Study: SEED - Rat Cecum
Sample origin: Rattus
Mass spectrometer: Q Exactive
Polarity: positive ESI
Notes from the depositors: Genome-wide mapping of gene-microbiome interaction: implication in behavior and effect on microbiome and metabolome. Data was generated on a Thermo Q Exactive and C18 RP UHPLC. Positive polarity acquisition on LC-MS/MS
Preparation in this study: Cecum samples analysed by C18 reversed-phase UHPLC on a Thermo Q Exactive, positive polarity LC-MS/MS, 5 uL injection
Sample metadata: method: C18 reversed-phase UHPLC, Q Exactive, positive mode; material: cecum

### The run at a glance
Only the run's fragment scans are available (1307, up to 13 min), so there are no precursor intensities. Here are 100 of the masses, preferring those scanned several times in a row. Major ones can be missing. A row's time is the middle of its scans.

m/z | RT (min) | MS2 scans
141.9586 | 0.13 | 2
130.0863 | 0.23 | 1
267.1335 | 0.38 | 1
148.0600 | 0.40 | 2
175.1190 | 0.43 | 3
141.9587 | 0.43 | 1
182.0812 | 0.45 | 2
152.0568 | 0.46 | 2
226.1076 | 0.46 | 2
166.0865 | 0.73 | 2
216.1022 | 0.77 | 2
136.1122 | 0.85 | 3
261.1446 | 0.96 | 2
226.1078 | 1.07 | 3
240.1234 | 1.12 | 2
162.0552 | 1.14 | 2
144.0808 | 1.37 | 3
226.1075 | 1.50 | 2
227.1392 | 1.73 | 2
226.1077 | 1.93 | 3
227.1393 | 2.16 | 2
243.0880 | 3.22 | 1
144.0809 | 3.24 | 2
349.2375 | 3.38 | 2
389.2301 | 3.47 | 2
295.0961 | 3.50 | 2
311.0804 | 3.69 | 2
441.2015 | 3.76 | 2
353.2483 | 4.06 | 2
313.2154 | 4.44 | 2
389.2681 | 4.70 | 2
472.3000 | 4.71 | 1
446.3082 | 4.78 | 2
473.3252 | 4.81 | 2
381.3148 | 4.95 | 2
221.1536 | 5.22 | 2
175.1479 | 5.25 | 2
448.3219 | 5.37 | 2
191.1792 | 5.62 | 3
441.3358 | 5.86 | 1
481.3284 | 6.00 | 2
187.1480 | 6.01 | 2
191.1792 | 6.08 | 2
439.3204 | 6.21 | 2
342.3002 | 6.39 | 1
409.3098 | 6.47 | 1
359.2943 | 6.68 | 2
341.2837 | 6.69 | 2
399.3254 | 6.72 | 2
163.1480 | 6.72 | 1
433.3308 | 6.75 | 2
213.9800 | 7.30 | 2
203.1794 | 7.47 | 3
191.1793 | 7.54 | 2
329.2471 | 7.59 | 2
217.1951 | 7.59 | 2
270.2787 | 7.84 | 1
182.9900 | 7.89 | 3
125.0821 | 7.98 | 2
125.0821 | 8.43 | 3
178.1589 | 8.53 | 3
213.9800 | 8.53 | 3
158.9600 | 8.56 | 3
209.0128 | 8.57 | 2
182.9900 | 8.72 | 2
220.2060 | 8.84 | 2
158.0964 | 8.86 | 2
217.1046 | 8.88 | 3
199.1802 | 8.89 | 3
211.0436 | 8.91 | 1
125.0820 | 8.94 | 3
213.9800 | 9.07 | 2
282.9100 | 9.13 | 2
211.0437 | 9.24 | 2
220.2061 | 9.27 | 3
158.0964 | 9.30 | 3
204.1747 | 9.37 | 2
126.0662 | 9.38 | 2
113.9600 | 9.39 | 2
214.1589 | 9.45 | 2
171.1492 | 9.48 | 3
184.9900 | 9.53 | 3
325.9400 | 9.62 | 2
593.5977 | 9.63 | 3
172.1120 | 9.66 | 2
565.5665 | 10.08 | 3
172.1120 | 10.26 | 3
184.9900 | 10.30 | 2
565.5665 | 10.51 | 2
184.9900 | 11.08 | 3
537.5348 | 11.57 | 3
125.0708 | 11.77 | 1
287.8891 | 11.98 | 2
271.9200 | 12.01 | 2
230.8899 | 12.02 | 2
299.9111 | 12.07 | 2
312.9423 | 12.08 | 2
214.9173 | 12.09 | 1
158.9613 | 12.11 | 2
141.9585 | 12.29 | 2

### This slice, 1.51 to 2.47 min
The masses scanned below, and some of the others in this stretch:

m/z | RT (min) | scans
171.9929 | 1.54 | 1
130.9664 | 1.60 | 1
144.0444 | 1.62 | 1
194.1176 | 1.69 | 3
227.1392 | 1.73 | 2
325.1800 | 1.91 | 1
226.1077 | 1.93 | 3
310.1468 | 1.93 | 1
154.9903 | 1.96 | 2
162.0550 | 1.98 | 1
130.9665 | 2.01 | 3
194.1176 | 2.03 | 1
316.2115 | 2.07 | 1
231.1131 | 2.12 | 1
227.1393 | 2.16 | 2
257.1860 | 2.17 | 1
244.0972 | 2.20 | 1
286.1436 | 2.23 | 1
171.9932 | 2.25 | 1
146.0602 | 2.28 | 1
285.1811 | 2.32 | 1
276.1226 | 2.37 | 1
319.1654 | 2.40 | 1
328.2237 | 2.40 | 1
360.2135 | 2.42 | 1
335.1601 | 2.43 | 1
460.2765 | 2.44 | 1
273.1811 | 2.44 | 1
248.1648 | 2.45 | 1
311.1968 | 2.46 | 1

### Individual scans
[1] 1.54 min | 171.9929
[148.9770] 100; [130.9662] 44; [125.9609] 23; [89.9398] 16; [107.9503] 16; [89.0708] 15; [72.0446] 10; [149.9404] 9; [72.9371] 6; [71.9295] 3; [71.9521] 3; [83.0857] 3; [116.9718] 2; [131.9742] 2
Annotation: Reads as inorganic or metal-containing ion. (p = 0.80)

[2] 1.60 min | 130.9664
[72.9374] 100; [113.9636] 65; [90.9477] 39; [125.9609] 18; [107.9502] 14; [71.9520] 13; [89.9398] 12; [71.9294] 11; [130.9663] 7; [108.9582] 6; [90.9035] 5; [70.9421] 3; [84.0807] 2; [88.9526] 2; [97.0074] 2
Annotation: Reads as inorganic or metal-containing ion. (p = 0.80)

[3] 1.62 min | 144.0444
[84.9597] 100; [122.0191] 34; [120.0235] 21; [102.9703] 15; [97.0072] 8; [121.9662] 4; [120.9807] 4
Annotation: Ion formula C9H6NO+; adduct and structure open. Another ion of the same compound would help confirm this. Some main peaks are unassigned, so the spectrum may be mixed.

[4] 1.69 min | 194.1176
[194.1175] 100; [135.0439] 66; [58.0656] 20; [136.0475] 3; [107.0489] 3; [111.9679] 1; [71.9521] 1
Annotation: Tentatively (4-carboxyphenyl)methyl-trimethylazanium, C[N+](C)(C)Cc1ccc(C(=O)O)cc1 (C11H16NO2, [M]+). (p = 0.58).
Possible structures for C11H16NO2 [M]+ (probability):
  58% (4-carboxyphenyl)methyl-trimethylazanium, C[N+](C)(C)Cc1ccc(C(=O)O)cc1
  6% (3-carboxyphenyl)methyl-trimethylazanium, C[N+](C)(C)Cc1cccc(C(=O)O)c1
  36% none of these
Peak assignments:
  m/z 194.1175 C11H16NO2+ precursor
  m/z 135.0439 C8H7O2+ (C3H9N lost)
  m/z 107.0489 C7H7O+ (C4H9NO lost)
  m/z 58.0656 C3H8N+

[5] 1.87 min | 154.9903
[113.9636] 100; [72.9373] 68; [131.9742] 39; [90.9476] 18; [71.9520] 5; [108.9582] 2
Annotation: Reads as inorganic or metal-containing ion. (p = 0.80)

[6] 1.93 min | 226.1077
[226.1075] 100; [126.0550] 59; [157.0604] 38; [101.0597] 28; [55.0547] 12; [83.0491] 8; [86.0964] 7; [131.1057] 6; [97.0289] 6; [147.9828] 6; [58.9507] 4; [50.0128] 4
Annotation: Ion formula probably C11H16NO4+. (p = 0.63).
Possible structures for C11H15NO4 [M+H]+ (probability):
  35% 5-(3-hydroxy-2-methyl-4-oxo-1-pyridinyl)pentanoic acid, Cc1c(O)c(=O)ccn1CCCCC(=O)O
  65% none of these
Peak assignments:
  m/z 226.1075 C11H16NO4+ precursor
  m/z 126.0550 C6H8NO2+
  m/z 101.0597 C5H9O2+
  m/z 97.0289 C5H5O2+
  m/z 86.0964 C5H12N+
  m/z 83.0491 C5H7O+
  m/z 55.0547 C4H7+

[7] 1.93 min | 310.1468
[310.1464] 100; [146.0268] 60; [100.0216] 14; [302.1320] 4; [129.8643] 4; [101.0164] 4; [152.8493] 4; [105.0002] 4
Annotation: Ion formula probably C16H24NO3S+. A better scan would help confirm this. (p = 0.80).
Possible structures for C16H23NO3S [M+H]+ (probability):
  24% CCC(C)(C)c1ccc(OCC2NC(C(=O)O)CS2)cc1
  7% Cc1ccc(C(C)(C)C)c(OCC2NC(C(=O)O)CS2)c1
  69% none of these
Peak assignments:
  m/z 310.1464 C16H24NO3S+ precursor
  m/z 146.0268 C5H8NO2S+
  m/z 105.0002 C3H5O2S+
  m/z 100.0216 C4H6NS+

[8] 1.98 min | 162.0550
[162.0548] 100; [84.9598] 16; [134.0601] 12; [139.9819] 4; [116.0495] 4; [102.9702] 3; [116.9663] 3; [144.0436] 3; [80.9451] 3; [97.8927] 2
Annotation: Ion formula probably C9H8NO2+.

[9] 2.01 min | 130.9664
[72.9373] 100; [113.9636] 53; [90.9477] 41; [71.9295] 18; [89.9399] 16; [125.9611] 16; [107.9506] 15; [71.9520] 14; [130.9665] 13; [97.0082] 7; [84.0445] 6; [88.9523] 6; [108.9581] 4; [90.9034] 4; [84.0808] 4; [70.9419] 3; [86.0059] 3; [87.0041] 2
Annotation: Reads as inorganic or metal-containing ion. (p = 0.80)

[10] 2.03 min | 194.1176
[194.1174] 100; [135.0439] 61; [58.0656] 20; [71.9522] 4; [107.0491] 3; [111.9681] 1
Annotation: Tentatively (4-carboxyphenyl)methyl-trimethylazanium, C[N+](C)(C)Cc1ccc(C(=O)O)cc1 (C11H16NO2, [M]+). (p = 0.58).
Possible structures for C11H16NO2 [M]+ (probability):
  58% (4-carboxyphenyl)methyl-trimethylazanium, C[N+](C)(C)Cc1ccc(C(=O)O)cc1
  6% (3-carboxyphenyl)methyl-trimethylazanium, C[N+](C)(C)Cc1cccc(C(=O)O)c1
  36% none of these
Peak assignments:
  m/z 194.1174 C11H16NO2+ precursor
  m/z 135.0439 C8H7O2+ (C3H9N lost)
  m/z 107.0491 C7H7O+ (C4H9NO lost)
  m/z 58.0656 C3H8N+

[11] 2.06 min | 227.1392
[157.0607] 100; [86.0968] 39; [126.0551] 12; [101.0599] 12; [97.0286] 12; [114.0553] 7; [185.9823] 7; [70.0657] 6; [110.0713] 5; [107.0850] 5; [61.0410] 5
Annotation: Tentatively pentobarbital, CCCC(C)C1(CC)C(=O)NC(=O)NC1=O (C11H18N2O3, [M+H]+). (p = 0.60).
Possible structures for C11H18N2O3 [M+H]+ (probability):
  60% pentobarbital, CCCC(C)C1(CC)C(=O)NC(=O)NC1=O
  14% Amobarbital, CCC1(CCC(C)C)C(=O)N=C(O)NC1=O
  8% 5-ethyl-5-pentan-3-yl-1,3-diazinane-2,4,6-trione, CCC(CC)C1(CC)C(=O)NC(=O)NC1=O
  18% none of these
Peak assignments:
  m/z 157.0607 C6H9N2O3+ (C5H10 lost)
  m/z 126.0551 C6H8NO2+
  m/z 114.0553 C5H8NO2+
  m/z 107.0850 C8H11+
  m/z 101.0599 C5H9O2+
  m/z 97.0286 C5H5O2+
  m/z 86.0968 C5H12N+
  m/z 70.0657 C4H8N+

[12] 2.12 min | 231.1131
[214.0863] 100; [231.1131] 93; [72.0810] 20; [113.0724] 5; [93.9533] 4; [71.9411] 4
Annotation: Ion formula probably C13H15N2O2+. A better scan would help confirm this. (p = 0.90).
Peak assignments:
  m/z 231.1131 C13H15N2O2+ precursor
  m/z 214.0863 C13H12NO2+ (NH3 lost)
  m/z 72.0810 C4H10N+

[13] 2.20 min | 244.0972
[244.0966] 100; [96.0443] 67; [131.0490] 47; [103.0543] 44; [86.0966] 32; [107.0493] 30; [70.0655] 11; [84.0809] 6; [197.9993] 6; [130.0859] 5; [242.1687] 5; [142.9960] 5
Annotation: Ion formula probably C14H14NO3+. (p = 0.86).
Peak assignments:
  m/z 244.0966 C14H14NO3+ precursor
  m/z 131.0490 C9H7O+
  m/z 107.0493 C7H7O+
  m/z 103.0543 C8H7+
  m/z 96.0443 C5H6NO+
  m/z 70.0655 C4H8N+

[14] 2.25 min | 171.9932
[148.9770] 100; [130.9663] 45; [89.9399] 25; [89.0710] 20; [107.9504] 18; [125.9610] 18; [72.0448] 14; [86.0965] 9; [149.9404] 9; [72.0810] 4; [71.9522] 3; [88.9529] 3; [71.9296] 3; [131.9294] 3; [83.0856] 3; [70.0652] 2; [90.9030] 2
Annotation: Reads as inorganic or metal-containing ion. (p = 0.80)

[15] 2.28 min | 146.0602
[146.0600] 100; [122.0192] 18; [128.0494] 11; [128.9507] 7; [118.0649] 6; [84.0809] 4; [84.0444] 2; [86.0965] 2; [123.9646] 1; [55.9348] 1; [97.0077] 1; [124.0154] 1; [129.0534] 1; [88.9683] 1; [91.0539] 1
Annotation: Ion formula C9H8NO+; adduct and structure open.

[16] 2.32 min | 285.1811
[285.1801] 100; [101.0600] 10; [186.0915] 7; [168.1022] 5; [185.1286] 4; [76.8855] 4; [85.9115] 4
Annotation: Likely formula C14H24N2O4 ([M+H]+, ion C14H25N2O4+). A better scan would help confirm this. (p = 0.75).
Peak assignments:
  m/z 285.1801 C14H25N2O4+ precursor
  m/z 186.0915 C12H12NO+
  m/z 185.1286 C9H17N2O2+
  m/z 168.1022 C9H14NO2+
  m/z 101.0600 C5H9O2+

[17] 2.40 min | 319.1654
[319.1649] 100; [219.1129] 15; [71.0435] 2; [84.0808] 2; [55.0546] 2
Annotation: Likely formula C17H22N2O4 ([M+H]+, ion C17H23N2O4+). A better scan would help confirm this. (p = 0.74).
Peak assignments:
  m/z 319.1649 C17H23N2O4+ precursor
  m/z 219.1129 C12H15N2O2+
  m/z 84.0808 C5H10N+
  m/z 55.0546 C4H7+

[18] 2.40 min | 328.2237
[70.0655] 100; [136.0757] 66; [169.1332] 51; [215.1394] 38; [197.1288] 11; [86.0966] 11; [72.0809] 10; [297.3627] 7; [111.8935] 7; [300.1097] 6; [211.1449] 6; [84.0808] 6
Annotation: [M+H]+ of C16H29N3O4; a weak lead is Ile-Pro-Val, CCC(C)C(N)C(=O)N1CCCC1C(=O)NC(C(=O)O)C(C)C or something close to it. (p = 0.52).
Peak assignments:
  m/z 215.1394 C10H19N2O3+
  m/z 211.1449 C11H19N2O2+
  m/z 197.1288 C10H17N2O2+
  m/z 169.1332 C9H17N2O+
  m/z 136.0757 C8H10NO+
  m/z 86.0966 C5H12N+
  m/z 84.0808 C5H10N+
  m/z 72.0809 C4H10N+
  m/z 70.0655 C4H8N+

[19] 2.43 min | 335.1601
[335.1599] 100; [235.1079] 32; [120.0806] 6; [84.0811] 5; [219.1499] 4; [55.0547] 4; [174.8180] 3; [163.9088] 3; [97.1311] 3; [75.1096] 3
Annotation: Ion formula probably C17H23N2O5+. A better scan would help confirm this. (p = 0.69).
Peak assignments:
  m/z 335.1599 C17H23N2O5+ precursor
  m/z 235.1079 C12H15N2O3+
  m/z 219.1499 C13H19N2O+
  m/z 120.0806 C8H10N+
  m/z 84.0811 C5H10N+
  m/z 55.0547 C4H7+

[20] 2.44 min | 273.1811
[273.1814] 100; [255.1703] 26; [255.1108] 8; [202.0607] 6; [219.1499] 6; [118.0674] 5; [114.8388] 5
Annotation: Ion formula probably C13H25N2O4+. A better scan would help confirm this. (p = 0.70).
Possible structures for C13H24N2O4 [M+H]+ (probability):
  14% 1,3-bis(2-hydroxybutyl)-5,5-dimethylimidazolidine-2,4-dione, CCC(O)CN1C(=O)N(CC(O)CC)C(C)(C)C1=O
  3% CCCN=C1NC2C(CC(C(C)(C)O)C(O)C2O)O1
  83% none of these
Peak assignments:
  m/z 273.1814 C13H25N2O4+ precursor
  m/z 255.1703 C13H23N2O3+ (H2O lost)
  m/z 219.1499 C13H19N2O+ (3 H2O lost)

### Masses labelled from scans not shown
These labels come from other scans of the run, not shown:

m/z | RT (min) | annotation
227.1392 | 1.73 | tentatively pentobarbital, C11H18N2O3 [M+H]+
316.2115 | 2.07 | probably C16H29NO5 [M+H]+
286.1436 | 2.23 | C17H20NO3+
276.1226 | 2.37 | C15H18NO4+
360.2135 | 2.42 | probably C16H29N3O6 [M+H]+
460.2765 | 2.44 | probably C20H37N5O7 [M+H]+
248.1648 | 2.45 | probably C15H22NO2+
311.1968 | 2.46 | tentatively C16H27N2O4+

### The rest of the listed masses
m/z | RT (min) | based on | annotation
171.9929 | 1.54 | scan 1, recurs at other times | probably an inorganic or metal-containing ion (perhaps background, or a peak's tail)
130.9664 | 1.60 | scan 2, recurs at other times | probably an inorganic or metal-containing ion (perhaps background, or a peak's tail)
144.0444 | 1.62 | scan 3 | probably C9H6NO+ (the spectrum may be mixed)
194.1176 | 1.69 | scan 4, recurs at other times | tentatively (4-carboxyphenyl)methyl-trimethylazanium, C11H16NO2 [M]+, usually a lab contaminant (perhaps background, or a peak's tail)
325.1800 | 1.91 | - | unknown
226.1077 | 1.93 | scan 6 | tentatively C11H16NO4+
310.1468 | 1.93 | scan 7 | tentatively C16H24NO3S+
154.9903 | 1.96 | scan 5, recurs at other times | probably an inorganic or metal-containing ion (perhaps background, or a peak's tail)
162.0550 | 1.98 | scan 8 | tentatively C9H8NO2+
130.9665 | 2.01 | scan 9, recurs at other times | probably an inorganic or metal-containing ion (perhaps background, or a peak's tail)
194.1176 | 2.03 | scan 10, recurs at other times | tentatively (4-carboxyphenyl)methyl-trimethylazanium, C11H16NO2 [M]+, usually a lab contaminant (perhaps background, or a peak's tail)
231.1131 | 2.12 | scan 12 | tentatively C13H15N2O2+
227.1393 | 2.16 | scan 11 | tentatively pentobarbital, C11H18N2O3 [M+H]+
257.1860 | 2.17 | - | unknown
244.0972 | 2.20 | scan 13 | tentatively C14H14NO3+
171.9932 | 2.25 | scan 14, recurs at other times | probably an inorganic or metal-containing ion (perhaps background, or a peak's tail)
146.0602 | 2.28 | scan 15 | probably C9H8NO+
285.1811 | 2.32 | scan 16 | probably C14H24N2O4 [M+H]+
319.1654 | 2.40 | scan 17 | probably C17H22N2O4 [M+H]+
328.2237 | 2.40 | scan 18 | tentatively Ile-Pro-Val or an isomer, C16H29N3O4 [M+H]+
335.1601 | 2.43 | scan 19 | tentatively C17H23N2O5+
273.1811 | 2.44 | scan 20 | tentatively C13H25N2O4+